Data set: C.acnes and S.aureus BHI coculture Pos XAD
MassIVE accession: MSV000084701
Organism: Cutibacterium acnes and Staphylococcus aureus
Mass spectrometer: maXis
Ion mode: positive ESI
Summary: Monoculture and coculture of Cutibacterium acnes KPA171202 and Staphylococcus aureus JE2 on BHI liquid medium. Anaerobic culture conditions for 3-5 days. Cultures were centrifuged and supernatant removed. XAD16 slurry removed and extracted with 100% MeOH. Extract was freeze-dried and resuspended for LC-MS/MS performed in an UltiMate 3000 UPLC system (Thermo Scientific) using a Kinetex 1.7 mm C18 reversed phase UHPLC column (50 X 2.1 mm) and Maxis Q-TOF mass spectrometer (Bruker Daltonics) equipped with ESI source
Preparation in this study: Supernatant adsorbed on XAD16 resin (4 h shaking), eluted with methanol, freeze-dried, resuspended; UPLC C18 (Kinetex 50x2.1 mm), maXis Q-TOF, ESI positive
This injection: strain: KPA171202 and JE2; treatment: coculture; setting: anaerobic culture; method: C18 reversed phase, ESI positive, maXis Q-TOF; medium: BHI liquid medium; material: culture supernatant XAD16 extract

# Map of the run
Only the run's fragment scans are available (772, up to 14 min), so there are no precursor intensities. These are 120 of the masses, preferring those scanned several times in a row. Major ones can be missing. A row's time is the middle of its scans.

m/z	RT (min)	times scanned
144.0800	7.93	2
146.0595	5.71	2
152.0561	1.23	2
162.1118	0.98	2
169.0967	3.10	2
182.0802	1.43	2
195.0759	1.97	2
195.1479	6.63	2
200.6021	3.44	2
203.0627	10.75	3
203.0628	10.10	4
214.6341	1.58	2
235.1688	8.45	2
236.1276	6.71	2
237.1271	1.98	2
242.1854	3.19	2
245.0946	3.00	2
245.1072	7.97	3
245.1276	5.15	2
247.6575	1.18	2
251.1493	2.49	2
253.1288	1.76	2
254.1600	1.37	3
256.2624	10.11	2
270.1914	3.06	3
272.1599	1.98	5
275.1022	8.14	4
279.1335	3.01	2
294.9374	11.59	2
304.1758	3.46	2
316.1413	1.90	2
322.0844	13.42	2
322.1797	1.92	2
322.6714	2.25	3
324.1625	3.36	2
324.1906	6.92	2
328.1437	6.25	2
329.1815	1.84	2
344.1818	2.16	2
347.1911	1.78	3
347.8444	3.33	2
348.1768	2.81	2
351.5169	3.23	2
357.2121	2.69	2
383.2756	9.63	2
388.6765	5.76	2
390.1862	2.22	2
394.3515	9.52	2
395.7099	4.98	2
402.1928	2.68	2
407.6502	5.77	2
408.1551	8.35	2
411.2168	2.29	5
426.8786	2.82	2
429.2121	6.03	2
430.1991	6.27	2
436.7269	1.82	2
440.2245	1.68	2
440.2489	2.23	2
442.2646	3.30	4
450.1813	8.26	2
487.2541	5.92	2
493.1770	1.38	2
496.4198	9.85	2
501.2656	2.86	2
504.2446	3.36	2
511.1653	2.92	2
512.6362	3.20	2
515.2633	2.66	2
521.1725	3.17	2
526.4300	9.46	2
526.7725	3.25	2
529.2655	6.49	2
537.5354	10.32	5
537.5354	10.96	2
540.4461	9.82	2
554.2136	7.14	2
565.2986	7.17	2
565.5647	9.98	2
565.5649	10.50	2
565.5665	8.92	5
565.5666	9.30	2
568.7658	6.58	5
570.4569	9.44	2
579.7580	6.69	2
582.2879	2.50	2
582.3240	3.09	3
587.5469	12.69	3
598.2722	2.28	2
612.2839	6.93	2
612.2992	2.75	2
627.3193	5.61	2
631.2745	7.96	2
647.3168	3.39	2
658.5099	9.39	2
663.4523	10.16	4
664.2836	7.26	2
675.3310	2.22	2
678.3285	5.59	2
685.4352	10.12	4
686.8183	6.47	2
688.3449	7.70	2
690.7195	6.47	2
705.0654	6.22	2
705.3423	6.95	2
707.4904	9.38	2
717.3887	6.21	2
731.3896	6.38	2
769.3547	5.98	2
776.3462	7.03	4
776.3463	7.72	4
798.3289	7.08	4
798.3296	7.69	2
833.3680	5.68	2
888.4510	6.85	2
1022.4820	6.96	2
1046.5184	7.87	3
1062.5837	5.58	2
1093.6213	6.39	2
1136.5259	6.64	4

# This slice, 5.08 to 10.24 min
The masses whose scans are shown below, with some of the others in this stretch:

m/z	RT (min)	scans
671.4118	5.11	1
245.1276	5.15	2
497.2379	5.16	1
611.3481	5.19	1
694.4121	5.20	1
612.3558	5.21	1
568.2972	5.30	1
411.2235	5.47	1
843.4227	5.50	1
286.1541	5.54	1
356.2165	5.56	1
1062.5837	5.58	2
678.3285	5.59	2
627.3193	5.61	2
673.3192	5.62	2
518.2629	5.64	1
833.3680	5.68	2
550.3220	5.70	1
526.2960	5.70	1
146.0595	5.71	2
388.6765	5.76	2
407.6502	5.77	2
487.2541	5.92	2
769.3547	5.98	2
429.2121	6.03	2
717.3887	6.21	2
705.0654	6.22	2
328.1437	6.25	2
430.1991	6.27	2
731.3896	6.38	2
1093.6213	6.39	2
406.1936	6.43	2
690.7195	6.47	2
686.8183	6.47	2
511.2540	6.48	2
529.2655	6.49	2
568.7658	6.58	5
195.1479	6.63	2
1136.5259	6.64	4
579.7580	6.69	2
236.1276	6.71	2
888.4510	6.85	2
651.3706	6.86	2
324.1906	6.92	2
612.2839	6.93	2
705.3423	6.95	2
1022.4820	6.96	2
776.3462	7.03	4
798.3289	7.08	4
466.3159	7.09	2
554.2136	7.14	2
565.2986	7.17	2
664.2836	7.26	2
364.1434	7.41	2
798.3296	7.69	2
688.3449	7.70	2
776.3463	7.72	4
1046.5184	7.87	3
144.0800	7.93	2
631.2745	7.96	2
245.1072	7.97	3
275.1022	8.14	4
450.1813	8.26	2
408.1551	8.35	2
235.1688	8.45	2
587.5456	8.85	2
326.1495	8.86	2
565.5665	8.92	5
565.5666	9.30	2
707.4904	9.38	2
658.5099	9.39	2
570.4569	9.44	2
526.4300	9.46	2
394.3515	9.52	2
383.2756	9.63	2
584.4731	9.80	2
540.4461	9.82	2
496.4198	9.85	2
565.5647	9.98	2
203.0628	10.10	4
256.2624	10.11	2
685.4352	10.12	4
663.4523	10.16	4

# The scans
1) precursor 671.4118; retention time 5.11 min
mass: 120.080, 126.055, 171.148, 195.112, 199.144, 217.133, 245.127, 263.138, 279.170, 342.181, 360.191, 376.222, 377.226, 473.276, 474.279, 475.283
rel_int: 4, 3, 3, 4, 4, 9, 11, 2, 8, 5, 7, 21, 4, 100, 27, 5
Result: Tentatively CC(C)CC(NC(=O)C(Cc1ccccc1)NC(=O)C1CCCN1C(=O)C1CCCN1C(=O)C(NC(=O)C(N)C(C)C)C(C)C)C(=O)O or a related isomer (C35H54N6O7, [M+H]+). (p = 0.58). Class: Polypeptides.
Peak formulas, by exact mass:
- 473.276: C25H37N4O5+
- 376.222: C20H30N3O4+
- 360.191: C19H26N3O4+
- 279.170: C15H23N2O3+
- 245.127: C14H17N2O2+
- 217.133: C13H17N2O+

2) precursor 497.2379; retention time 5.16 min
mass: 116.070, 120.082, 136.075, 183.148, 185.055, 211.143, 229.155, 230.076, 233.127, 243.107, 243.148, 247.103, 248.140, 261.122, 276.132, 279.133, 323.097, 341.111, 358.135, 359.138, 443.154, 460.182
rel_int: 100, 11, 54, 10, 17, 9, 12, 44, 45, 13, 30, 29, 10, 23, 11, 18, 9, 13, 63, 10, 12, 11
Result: Fragments with one fitting formula: 136.075 C8H10NO+, 116.070 C5H10NO2+.

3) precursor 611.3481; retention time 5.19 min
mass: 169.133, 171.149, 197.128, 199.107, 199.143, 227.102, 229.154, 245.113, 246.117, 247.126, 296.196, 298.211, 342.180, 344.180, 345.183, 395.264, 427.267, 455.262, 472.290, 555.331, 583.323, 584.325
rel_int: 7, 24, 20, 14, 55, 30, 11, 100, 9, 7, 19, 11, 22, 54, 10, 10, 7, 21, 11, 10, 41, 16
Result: Fragments with one fitting formula: 171.149 C9H19N2O+, 169.133 C9H17N2O+.

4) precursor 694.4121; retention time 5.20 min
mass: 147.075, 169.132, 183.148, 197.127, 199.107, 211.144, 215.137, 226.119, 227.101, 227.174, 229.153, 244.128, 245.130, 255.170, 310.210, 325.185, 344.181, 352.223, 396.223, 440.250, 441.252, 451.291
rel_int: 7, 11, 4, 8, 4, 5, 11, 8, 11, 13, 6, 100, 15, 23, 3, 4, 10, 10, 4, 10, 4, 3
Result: Ion C33H56N7O9+, likely [M+H]+ of C33H55N7O9; structure open. (p = 0.74).
Peak formulas, by exact mass:
- 255.170: C13H23N2O3+
- 229.153: C11H21N2O3+
- 227.174: C12H23N2O2+
- 227.101: C10H15N2O4+
- 215.137: C10H19N2O3+
- 211.144: C11H19N2O2+
- 197.127: C10H17N2O2+
- 183.148: C10H19N2O+
- 169.132: C9H17N2O+
- 147.075: C5H11N2O3+

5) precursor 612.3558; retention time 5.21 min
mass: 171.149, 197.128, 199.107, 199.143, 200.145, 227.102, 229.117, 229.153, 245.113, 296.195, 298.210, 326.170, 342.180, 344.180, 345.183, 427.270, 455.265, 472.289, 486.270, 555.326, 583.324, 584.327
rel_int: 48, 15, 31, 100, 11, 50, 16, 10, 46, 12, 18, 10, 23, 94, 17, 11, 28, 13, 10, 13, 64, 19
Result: Fragments with one fitting formula: 171.149 C9H19N2O+.

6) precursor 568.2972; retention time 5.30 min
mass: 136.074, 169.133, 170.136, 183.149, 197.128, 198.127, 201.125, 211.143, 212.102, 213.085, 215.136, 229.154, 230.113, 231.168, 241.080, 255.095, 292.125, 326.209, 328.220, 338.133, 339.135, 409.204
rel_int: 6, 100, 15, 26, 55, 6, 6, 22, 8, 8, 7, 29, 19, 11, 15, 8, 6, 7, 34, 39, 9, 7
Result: Ion C26H42N5O9+, likely [M+H]+ of C26H41N5O9; structure open. (p = 0.78).
Peak formulas, by exact mass:
- 338.133: C15H20N3O6+
- 328.220: C16H30N3O4+
- 255.095: C11H15N2O5+
- 241.080: C10H13N2O5+
- 230.113: C9H16N3O4+
- 229.154: C11H21N2O3+
- 213.085: C9H13N2O4+
- 212.102: C9H14N3O3+
- 211.143: C11H19N2O2+
- 198.127: C14H16N+
- 197.128: C10H17N2O2+
- 183.149: C10H19N2O+
- 169.133: C9H17N2O+
- 136.074: C8H10NO+

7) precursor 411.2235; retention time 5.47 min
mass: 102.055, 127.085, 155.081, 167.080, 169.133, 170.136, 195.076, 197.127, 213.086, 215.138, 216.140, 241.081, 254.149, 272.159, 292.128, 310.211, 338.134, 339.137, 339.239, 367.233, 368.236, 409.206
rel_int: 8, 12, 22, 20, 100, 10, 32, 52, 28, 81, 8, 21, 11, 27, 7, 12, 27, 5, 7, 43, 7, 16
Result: Losses from the precursor: CO2 to 367.233. Fragments with one fitting formula: 102.055 C4H8NO2+.

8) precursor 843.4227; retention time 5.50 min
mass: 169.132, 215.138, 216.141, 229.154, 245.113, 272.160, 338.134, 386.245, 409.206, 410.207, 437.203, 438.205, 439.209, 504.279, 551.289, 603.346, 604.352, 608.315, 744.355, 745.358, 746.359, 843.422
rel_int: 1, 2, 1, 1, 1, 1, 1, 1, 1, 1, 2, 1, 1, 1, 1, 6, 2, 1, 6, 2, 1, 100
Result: Ion C38H60N8NaO12+, likely [M+Na]+ of C38H60N8O12; structure open. This ion alone may not settle the call. (p = 0.80).
Peak formulas, by exact mass:
- 843.422: C38H60N8NaO12+ (precursor)
- 744.355: C35H50N7O11+
- 215.138: C10H19N2O3+
- 169.132: C9H17N2O+

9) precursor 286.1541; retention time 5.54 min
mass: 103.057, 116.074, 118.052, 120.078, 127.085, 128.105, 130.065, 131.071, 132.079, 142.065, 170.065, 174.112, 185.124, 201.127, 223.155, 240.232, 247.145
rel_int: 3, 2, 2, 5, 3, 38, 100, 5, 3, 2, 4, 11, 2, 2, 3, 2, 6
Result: Ion formula probably C16H20N3O2+. (p = 0.61).
Peak formulas, by exact mass:
- 130.065: C9H8N+
- 128.105: C7H14NO+

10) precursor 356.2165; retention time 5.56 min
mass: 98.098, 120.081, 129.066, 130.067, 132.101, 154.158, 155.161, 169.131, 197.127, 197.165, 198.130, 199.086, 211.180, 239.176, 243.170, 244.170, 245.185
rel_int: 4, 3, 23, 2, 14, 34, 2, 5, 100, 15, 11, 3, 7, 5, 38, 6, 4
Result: Ion formula probably C17H30N3O5+. (p = 0.66).
Peak formulas, by exact mass:
- 243.170: C12H23N2O3+
- 239.176: C13H23N2O2+
- 211.180: C12H23N2O+
- 197.165: C11H21N2O+
- 197.127: C10H17N2O2+
- 154.158: C10H20N+
- 132.101: C6H14NO2+
- 129.066: C5H9N2O2+

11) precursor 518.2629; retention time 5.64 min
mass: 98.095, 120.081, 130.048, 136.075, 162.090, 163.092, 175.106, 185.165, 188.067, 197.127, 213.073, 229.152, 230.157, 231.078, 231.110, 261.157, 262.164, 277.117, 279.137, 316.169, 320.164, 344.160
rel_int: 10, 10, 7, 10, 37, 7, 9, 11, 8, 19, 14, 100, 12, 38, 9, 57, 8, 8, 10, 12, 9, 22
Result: Fragments with one fitting formula: 120.081 C8H10N+, 98.095 C6H12N+.

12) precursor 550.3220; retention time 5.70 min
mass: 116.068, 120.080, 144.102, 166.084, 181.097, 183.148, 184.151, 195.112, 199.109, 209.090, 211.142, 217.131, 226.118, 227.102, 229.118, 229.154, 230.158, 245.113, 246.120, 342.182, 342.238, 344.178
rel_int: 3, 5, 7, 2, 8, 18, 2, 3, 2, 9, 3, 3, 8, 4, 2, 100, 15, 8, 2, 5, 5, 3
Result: Fragments with one fitting formula: 144.102 C7H14NO2+, 120.080 C8H10N+.

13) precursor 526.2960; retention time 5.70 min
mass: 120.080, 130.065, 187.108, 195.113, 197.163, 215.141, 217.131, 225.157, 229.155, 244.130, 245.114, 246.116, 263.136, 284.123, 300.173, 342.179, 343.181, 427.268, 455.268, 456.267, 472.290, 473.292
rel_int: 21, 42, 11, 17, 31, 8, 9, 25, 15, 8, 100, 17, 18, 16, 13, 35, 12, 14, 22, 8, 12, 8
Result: Fragments with one fitting formula: 130.065 C9H8N+, 120.080 C8H10N+.

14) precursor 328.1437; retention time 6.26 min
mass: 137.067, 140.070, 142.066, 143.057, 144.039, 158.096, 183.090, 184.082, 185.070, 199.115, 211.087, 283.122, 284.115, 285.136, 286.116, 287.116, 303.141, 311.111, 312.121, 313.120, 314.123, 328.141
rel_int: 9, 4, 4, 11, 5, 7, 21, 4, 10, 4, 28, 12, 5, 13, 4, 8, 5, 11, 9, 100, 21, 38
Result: Ion C21H18N3O+, likely [M+H]+ of C21H17N3O; structure open. (p = 0.92).
Peak formulas, by exact mass:
- 328.141: C21H18N3O+ (precursor)
- 313.120: C20H15N3O+•
- 287.116: C19H15N2O+ (loss of C2H3N)
- 285.136: C20H17N2+ (loss of HNCO)
- 284.115: C19H14N3+ (loss of C2H4O)
- 283.122: C20H15N2+ (loss of CH3NO)
- 211.087: C13H11N2O+
- 185.070: C11H9N2O+
- 183.090: C12H11N2+
- 158.096: C11H12N+
Ranked candidates for C21H17N3O [M+H]+:
- CC1(c2c[nH]c3ccccc23)C=C(O)C(c2c[nH]c3ccccc23)=N1 (in silico) (8%)
- CC1N=C(c2c[nH]c3ccccc23)C=C1c1c(O)[nH]c2ccccc12 (in silico) (4%)
- CC1(c2c[nH]c3ccccc23)CC(c2c[nH]c3ccccc23)=NC1=O (in silico) (4%)
- not listed (84%)

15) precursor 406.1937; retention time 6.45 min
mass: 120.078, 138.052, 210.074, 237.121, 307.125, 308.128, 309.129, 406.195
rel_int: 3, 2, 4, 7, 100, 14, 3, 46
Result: Ion C18H29N3NaO6+, likely [M+Na]+ of C18H29N3O6; structure open. (p = 0.99).
Peak formulas, by exact mass:
- 406.195: C18H29N3NaO6+ (precursor)
- 307.125: C13H20N2NaO5+ (loss of C5H9NO)

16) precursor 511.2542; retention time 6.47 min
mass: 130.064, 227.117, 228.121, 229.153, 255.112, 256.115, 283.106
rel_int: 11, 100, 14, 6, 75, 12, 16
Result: Ion C27H35N4O6+, likely [M+H]+ of C27H34N4O6; structure open. (p = 0.95).
Peak formulas, by exact mass:
- 283.106: C16H15N2O3+
- 255.112: C15H15N2O2+
- 229.153: C11H21N2O3+
- 227.117: C14H15N2O+
- 130.064: C9H8N+

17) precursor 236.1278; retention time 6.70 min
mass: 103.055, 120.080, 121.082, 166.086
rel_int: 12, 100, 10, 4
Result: Putatively Phe-C4:0 (C13H17NO3, [M+H]+): CCCC(=O)NC(Cc1ccccc1)C(=O)O.
Peak formulas, by exact mass:
- 166.086: C9H12NO2+ (*NC(Cc1ccccc1)C(=O)O)
- 120.080: C8H10N+ phenylalanine immonium
- 103.055: C8H7+

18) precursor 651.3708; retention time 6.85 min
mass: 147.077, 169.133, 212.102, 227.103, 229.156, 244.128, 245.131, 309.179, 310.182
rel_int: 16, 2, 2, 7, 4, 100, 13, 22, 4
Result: The ion is C31H51N6O9+. (p = 0.95).
Peak formulas, by exact mass:
- 244.128: C10H18N3O4+
- 227.103: C11H11N6+

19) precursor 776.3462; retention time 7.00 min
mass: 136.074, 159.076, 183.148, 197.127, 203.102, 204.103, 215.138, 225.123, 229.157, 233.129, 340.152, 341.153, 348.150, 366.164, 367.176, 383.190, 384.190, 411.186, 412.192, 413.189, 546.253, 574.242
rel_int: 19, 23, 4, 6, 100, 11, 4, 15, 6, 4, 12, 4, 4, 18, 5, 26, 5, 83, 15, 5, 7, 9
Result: Ion C35H50N7O13+, likely [M+H]+ of C35H49N7O13; structure open. (p = 0.93).
Peak formulas, by exact mass:
- 367.176: C20H23N4O3+
- 229.157: C16H21O+
- 225.123: C11H17N2O3+
- 197.127: C10H17N2O2+
- 159.076: C6H11N2O3+
- 136.074: C8H10NO+
Ranked candidates for C35H49N7O13 [M+H]+:
- CC(C)CC(NC(=O)C1CCC(=O)N1)C(=O)NC(CC(=O)O)C(=O)NC(C)C(=O)NC(Cc1ccc(O)cc1)C(=O)N1CCCC1C(=O)NC(CO)C(=O)O (in silico) (10%)
- not listed (90%)

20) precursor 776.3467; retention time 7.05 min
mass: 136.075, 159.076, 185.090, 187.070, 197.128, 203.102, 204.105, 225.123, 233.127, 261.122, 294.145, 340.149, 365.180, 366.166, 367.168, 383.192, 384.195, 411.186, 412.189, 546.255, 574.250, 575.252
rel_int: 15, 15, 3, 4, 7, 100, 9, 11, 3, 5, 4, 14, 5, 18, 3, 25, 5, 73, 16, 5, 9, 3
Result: Ion C35H50N7O13+, likely [M+H]+ of C35H49N7O13; structure open. (p = 0.95).
Peak formulas, by exact mass:
- 261.122: C14H17N2O3+
- 225.123: C11H17N2O3+
- 197.128: C10H17N2O2+
- 159.076: C6H11N2O3+
- 136.075: C8H10NO+
Ranked candidates for C35H49N7O13 [M+H]+:
- CC(C)CC(NC(=O)C1CCC(=O)N1)C(=O)NC(CC(=O)O)C(=O)NC(C)C(=O)NC(Cc1ccc(O)cc1)C(=O)N1CCCC1C(=O)NC(CO)C(=O)O (in silico) (10%)
- not listed (90%)

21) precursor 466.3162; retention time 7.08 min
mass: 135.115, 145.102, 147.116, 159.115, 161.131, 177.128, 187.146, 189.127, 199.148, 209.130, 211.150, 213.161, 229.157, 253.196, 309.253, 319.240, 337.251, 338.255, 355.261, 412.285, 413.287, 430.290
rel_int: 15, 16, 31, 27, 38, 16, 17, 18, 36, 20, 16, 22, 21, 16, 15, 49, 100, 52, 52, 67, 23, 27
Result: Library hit: glycohyocholic acid; C26H43NO6; [M+H]+; CC(CCC(=O)NCC(=O)O)C1CCC2C3C(O)C(O)C4CC(O)CCC4(C)C3CCC12C.
Peak formulas, by exact mass:
- 412.285: C26H38NO3+ (loss of 3 H2O)
- 355.261: C24H35O2+
- 337.251: C24H33O+
- 319.240: C24H31+
- 229.157: C16H21O+
- 213.161: C16H21+
- 199.148: C15H19+
- 189.127: C13H17O+
- 187.146: C14H19+
- 161.131: C12H17+
- 159.115: C12H15+
- 147.116: C11H15+
- 135.115: C10H15+

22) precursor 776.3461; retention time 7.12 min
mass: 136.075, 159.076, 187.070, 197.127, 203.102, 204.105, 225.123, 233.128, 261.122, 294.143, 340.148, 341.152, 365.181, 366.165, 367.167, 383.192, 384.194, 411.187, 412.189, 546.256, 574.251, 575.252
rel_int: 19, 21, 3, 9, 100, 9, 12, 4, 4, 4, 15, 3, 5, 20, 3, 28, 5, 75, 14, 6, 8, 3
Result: Ion C35H50N7O13+, likely [M+H]+ of C35H49N7O13; structure open. (p = 0.95).
Peak formulas, by exact mass:
- 225.123: C11H17N2O3+
- 197.127: C10H17N2O2+
- 159.076: C6H11N2O3+
- 136.075: C8H10NO+
Ranked candidates for C35H49N7O13 [M+H]+:
- CC(C)CC(NC(=O)C1CCC(=O)N1)C(=O)NC(CC(=O)O)C(=O)NC(C)C(=O)NC(Cc1ccc(O)cc1)C(=O)N1CCCC1C(=O)NC(CO)C(=O)O (in silico) (10%)
- not listed (90%)

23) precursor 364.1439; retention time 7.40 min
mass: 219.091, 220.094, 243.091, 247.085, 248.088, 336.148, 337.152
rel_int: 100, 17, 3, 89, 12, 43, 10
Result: Ion C24H18N3O+, likely [M+H]+ of C24H17N3O; structure open. (p = 0.99).
Peak formulas, by exact mass:
- 336.148: C23H18N3+ (loss of CO)
- 247.085: C16H11N2O+
- 219.091: C15H11N2+

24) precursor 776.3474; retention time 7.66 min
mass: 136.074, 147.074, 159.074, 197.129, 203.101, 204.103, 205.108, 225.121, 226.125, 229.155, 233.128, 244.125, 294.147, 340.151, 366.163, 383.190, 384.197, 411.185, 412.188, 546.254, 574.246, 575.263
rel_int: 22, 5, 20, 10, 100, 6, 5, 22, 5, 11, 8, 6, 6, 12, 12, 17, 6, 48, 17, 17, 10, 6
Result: Ion C35H50N7O13+, likely [M+H]+ of C35H49N7O13; structure open. (p = 0.92).
Peak formulas, by exact mass:
- 294.147: C19H20NO2+
- 244.125: C5H18N5O6+
- 233.128: C13H17N2O2+
- 229.155: C14H19N3+•
- 203.101: C8H15N2O4+
- 136.074: C6H8N4+•
Ranked candidates for C35H49N7O13 [M+H]+:
- CC(C)CC(NC(=O)C1CCC(=O)N1)C(=O)NC(CC(=O)O)C(=O)NC(C)C(=O)NC(Cc1ccc(O)cc1)C(=O)N1CCCC1C(=O)NC(CO)C(=O)O (in silico) (10%)
- not listed (90%)

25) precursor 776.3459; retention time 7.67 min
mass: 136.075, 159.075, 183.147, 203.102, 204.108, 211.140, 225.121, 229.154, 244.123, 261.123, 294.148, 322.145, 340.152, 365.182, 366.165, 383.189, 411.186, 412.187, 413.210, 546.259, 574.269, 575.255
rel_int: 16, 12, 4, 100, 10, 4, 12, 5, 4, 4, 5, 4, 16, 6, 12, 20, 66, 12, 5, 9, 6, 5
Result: Ion C35H50N7O13+, likely [M+H]+ of C35H49N7O13; structure open. (p = 0.92).
Peak formulas, by exact mass:
- 574.269: C24H40N5O11+
- 294.148: C19H20NO2+
- 261.123: C14H17N2O3+
- 244.123: C5H18N5O6+
- 229.154: C11H21N2O3+
- 159.075: C6H11N2O3+
- 136.075: C8H10NO+
Ranked candidates for C35H49N7O13 [M+H]+:
- CC(C)CC(NC(=O)C1CCC(=O)N1)C(=O)NC(CC(=O)O)C(=O)NC(C)C(=O)NC(Cc1ccc(O)cc1)C(=O)N1CCCC1C(=O)NC(CO)C(=O)O (in silico) (10%)
- not listed (90%)

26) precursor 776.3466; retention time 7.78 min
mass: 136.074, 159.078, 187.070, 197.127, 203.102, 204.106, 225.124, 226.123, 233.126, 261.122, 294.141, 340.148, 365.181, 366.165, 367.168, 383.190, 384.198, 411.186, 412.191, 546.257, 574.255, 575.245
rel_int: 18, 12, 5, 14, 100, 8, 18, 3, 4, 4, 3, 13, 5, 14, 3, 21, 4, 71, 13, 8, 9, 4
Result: Ion C35H50N7O13+, likely [M+H]+ of C35H49N7O13; structure open. (p = 0.94).
Peak formulas, by exact mass:
- 233.126: C13H17N2O2+
- 225.124: C14H15N3+•
- 197.127: C10H17N2O2+
- 187.070: C7H11N2O4+
- 159.078: C9H9N3+•
Ranked candidates for C35H49N7O13 [M+H]+:
- CC(C)CC(NC(=O)C1CCC(=O)N1)C(=O)NC(CC(=O)O)C(=O)NC(C)C(=O)NC(Cc1ccc(O)cc1)C(=O)N1CCCC1C(=O)NC(CO)C(=O)O (in silico) (10%)
- not listed (90%)

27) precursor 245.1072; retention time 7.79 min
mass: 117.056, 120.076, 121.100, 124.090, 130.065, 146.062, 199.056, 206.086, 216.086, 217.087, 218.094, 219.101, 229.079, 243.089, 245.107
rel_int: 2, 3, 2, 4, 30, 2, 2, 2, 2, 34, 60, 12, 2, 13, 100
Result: Ion C17H13N2+, likely [M+H]+ of C17H12N2; structure open. (p = 0.76).
Peak formulas, by exact mass:
- 245.107: C17H13N2+ (precursor)
- 218.094: C16H12N+ (loss of HCN)
- 217.087: C16H11N+•
- 130.065: C9H8N+

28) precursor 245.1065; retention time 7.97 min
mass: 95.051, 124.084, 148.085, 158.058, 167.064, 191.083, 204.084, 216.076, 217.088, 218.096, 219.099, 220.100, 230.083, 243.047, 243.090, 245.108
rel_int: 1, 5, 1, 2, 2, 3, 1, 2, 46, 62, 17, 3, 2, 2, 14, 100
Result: Ion C17H13N2+, likely [M+H]+ of C17H12N2; structure open. (p = 0.98).
Peak formulas, by exact mass:
- 245.108: C17H13N2+ (precursor)
- 218.096: C16H12N+ (loss of HCN)
- 217.088: C16H11N+•
- 191.083: C15H11+ (loss of C2H2N2)

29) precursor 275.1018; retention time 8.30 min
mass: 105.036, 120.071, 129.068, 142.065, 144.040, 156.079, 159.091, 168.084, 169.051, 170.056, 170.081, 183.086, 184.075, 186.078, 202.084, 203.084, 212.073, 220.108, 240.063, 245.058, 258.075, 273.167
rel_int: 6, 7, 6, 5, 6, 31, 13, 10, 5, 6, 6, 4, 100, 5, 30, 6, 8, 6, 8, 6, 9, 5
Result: Ion C14H15N2O4+; neutral C14H14N2O4, RDBE 9; structure open.
Peak formulas, by exact mass:
- 258.075: C14H12NO4+ (loss of NH3)
- 240.063: C14H10NO3+ (loss of H2O + NH3)
- 202.084: C12H12NO2+ (loss of C2H3NO2)
- 184.075: C12H10NO+ (loss of C2H5NO3)
- 170.081: C8H12NO3+
- 159.091: C10H11N2+
- 156.079: C11H10N+
- 142.065: C10H8N+

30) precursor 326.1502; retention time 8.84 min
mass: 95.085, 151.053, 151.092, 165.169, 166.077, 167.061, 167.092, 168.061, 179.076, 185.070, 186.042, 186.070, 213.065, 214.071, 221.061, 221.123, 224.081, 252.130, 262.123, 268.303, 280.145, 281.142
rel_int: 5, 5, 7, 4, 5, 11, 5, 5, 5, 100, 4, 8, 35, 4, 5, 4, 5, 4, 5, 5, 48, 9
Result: Ion C18H20N3O3+, likely [M+H]+ of C18H19N3O3; structure open. (p = 0.96).
Peak formulas, by exact mass:
- 280.145: C17H18N3O+ (loss of CH2O2)
- 224.081: C13H10N3O+
- 213.065: C12H9N2O2+
- 185.070: C11H9N2O+
- 151.053: C12H7+
- 95.085: C7H11+
Ranked candidates for C18H19N3O3 [M+H]+:
- CC(C)CC(NC(=O)c1cc2c(cn1)[nH]c1ccccc12)C(=O)O (51%)
- CCC(C)C(NC(=O)c1cc2c(cn1)[nH]c1ccccc12)C(=O)O (7%)
- not listed (42%)

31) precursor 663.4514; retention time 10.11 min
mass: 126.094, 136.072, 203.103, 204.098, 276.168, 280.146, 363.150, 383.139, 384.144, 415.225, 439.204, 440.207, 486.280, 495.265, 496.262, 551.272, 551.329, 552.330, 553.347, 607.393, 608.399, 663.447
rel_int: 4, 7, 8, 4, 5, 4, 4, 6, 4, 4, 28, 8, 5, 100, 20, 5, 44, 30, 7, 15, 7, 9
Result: C42H63O4P, [M+H]+: Tris(2,4-di-tert-butylphenyl)phosphate or an isomer (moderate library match). CC(C)(C)c1ccc(OP(=O)(Oc2ccc(C(C)(C)C)cc2C(C)(C)C)Oc2ccc(C(C)(C)C)cc2C(C)(C)C)c(C(C)(C)C)c1.
Peak formulas, by exact mass:
- 663.447: C42H64O4P+ (precursor)
- 552.330: C34H49O4P+•
- 551.329: C34H48O4P+
- 495.265: C30H40O4P+
- 439.204: C26H32O4P+
- 383.139: C22H24O4P+

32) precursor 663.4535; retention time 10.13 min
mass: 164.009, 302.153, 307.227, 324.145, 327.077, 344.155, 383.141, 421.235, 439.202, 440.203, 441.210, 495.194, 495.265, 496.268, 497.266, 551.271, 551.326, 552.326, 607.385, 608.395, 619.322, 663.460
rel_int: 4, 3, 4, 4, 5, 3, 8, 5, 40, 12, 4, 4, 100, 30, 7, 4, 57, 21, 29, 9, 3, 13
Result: [M+H]+ of Tris(2,4-di-tert-butylphenyl)phosphate (C42H63O4P); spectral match. CC(C)(C)c1ccc(OP(=O)(Oc2ccc(C(C)(C)C)cc2C(C)(C)C)Oc2ccc(C(C)(C)C)cc2C(C)(C)C)c(C(C)(C)C)c1.
Peak formulas, by exact mass:
- 551.326: C34H48O4P+
- 495.265: C30H40O4P+
- 439.202: C26H32O4P+
- 383.141: C22H24O4P+

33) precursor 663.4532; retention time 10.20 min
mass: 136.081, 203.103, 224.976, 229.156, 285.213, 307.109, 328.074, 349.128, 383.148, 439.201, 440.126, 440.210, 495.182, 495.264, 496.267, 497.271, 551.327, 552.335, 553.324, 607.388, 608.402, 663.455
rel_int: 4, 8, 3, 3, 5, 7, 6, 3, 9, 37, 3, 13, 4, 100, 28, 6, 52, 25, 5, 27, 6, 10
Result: Neutral formula C42H63O4P ([M+H]+); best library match Tris(2,4-di-tert-butylphenyl)phosphate, SMILES CC(C)(C)c1ccc(OP(=O)(Oc2ccc(C(C)(C)C)cc2C(C)(C)C)Oc2ccc(C(C)(C)C)cc2C(C)(C)C)c(C(C)(C)C)c1.
Peak formulas, by exact mass:
- 663.455: C42H64O4P+ (precursor)
- 607.388: C38H56O4P+ (loss of C4H8)
- 552.335: C34H49O4P+•
- 551.327: C34H48O4P+
- 495.264: C30H40O4P+
- 440.210: C26H33O4P+•
- 439.201: C26H32O4P+

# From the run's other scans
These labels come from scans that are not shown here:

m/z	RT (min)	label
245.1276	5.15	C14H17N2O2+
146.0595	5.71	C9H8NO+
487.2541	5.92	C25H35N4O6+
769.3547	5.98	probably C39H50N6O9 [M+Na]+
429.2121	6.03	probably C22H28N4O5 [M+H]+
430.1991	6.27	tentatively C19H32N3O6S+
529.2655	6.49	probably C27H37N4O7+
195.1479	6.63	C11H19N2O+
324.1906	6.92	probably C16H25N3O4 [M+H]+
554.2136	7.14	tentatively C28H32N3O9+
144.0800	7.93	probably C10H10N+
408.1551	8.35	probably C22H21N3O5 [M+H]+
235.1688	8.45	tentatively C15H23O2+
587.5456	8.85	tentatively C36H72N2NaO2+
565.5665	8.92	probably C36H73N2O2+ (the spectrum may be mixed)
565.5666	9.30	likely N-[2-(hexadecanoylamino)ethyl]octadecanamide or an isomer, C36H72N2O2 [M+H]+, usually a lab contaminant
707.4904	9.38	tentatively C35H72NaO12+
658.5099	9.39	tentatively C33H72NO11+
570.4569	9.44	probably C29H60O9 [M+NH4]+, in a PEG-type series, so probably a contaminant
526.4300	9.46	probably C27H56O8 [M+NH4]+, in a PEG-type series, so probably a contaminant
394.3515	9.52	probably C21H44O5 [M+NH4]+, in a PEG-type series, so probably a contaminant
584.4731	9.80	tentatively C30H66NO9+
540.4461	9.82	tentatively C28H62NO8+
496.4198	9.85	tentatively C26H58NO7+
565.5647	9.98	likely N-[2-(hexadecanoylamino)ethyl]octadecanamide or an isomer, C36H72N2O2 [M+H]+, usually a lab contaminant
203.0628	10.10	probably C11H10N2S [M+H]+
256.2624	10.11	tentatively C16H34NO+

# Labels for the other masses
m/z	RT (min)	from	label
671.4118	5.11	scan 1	tentatively CC(C)CC(NC(=O)C(Cc1ccccc1)NC(=O)C1CCCN1C(=O)C1CCCN1C(=O)C(NC(=O)C(N)C(C)C)C(C)C)C(=O)O or an isomer, C35H54N6O7 [M+H]+
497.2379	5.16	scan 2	unassigned
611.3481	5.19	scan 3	unassigned
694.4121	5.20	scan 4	probably C33H55N7O9 [M+H]+
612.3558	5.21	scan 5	unassigned
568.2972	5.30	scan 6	probably C26H41N5O9 [M+H]+
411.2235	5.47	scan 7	unassigned
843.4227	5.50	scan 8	probably C38H60N8O12 [M+Na]+
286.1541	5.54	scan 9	tentatively C16H20N3O2+
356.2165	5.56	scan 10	tentatively C17H30N3O5+
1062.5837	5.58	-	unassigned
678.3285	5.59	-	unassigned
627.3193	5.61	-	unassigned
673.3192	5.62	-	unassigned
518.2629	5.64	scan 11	unassigned
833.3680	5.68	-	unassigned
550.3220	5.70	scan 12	unassigned
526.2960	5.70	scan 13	unassigned
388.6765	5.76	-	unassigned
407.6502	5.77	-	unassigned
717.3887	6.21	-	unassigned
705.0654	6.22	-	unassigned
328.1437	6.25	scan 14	probably C21H17N3O [M+H]+
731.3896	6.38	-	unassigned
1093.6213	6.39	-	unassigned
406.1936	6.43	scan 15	probably C18H29N3O6 [M+Na]+
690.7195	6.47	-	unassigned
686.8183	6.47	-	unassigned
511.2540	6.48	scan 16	probably C27H34N4O6 [M+H]+
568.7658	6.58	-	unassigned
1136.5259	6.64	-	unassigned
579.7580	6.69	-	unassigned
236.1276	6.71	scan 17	putatively Phe-C4:0, C13H17NO3 [M+H]+
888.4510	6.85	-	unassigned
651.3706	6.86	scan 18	C31H51N6O9+
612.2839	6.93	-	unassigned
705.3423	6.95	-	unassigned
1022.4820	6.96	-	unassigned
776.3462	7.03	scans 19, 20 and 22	probably C35H49N7O13 [M+H]+
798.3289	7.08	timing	probably [M+Na]+ of the molecule that gives 776.3462 (C35H49N7O13)
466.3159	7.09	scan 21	putatively glycohyocholic acid, C26H43NO6 [M+H]+
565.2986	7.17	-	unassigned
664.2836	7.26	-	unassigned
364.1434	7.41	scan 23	probably C24H17N3O [M+H]+
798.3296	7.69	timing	probably [M+Na]+ of the molecule that gives 776.3463 (C35H49N7O13)
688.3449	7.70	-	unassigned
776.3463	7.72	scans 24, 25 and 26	probably C35H49N7O13 [M+H]+
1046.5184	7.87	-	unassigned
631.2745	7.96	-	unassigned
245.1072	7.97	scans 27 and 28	probably C17H12N2 [M+H]+
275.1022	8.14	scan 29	C14H15N2O4+
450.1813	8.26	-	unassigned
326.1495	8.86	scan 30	probably C18H19N3O3 [M+H]+
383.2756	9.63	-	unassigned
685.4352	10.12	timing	probably [M+Na]+ of the molecule that gives 663.4523 (putatively Tris(2,4-di-tert-butylphenyl)phosphate), usually a lab contaminant
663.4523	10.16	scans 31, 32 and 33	putatively Tris(2,4-di-tert-butylphenyl)phosphate, C42H63O4P [M+H]+, usually a lab contaminant

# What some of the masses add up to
- At 7.03 min, 2 masses probably come from one molecule, C35H49N7O13: 776.3462 [M+H]+ and 798.3289 [M+Na]+.
- At 7.72 min, 2 masses probably come from one molecule, C35H49N7O13: 776.3463 [M+H]+ and 798.3296 [M+Na]+.
- At 10.16 min, 2 masses probably come from one molecule, putatively Tris(2,4-di-tert-butylphenyl)phosphate (C42H63O4P), usually a lab contaminant: 663.4523 [M+H]+ and 685.4352 [M+Na]+.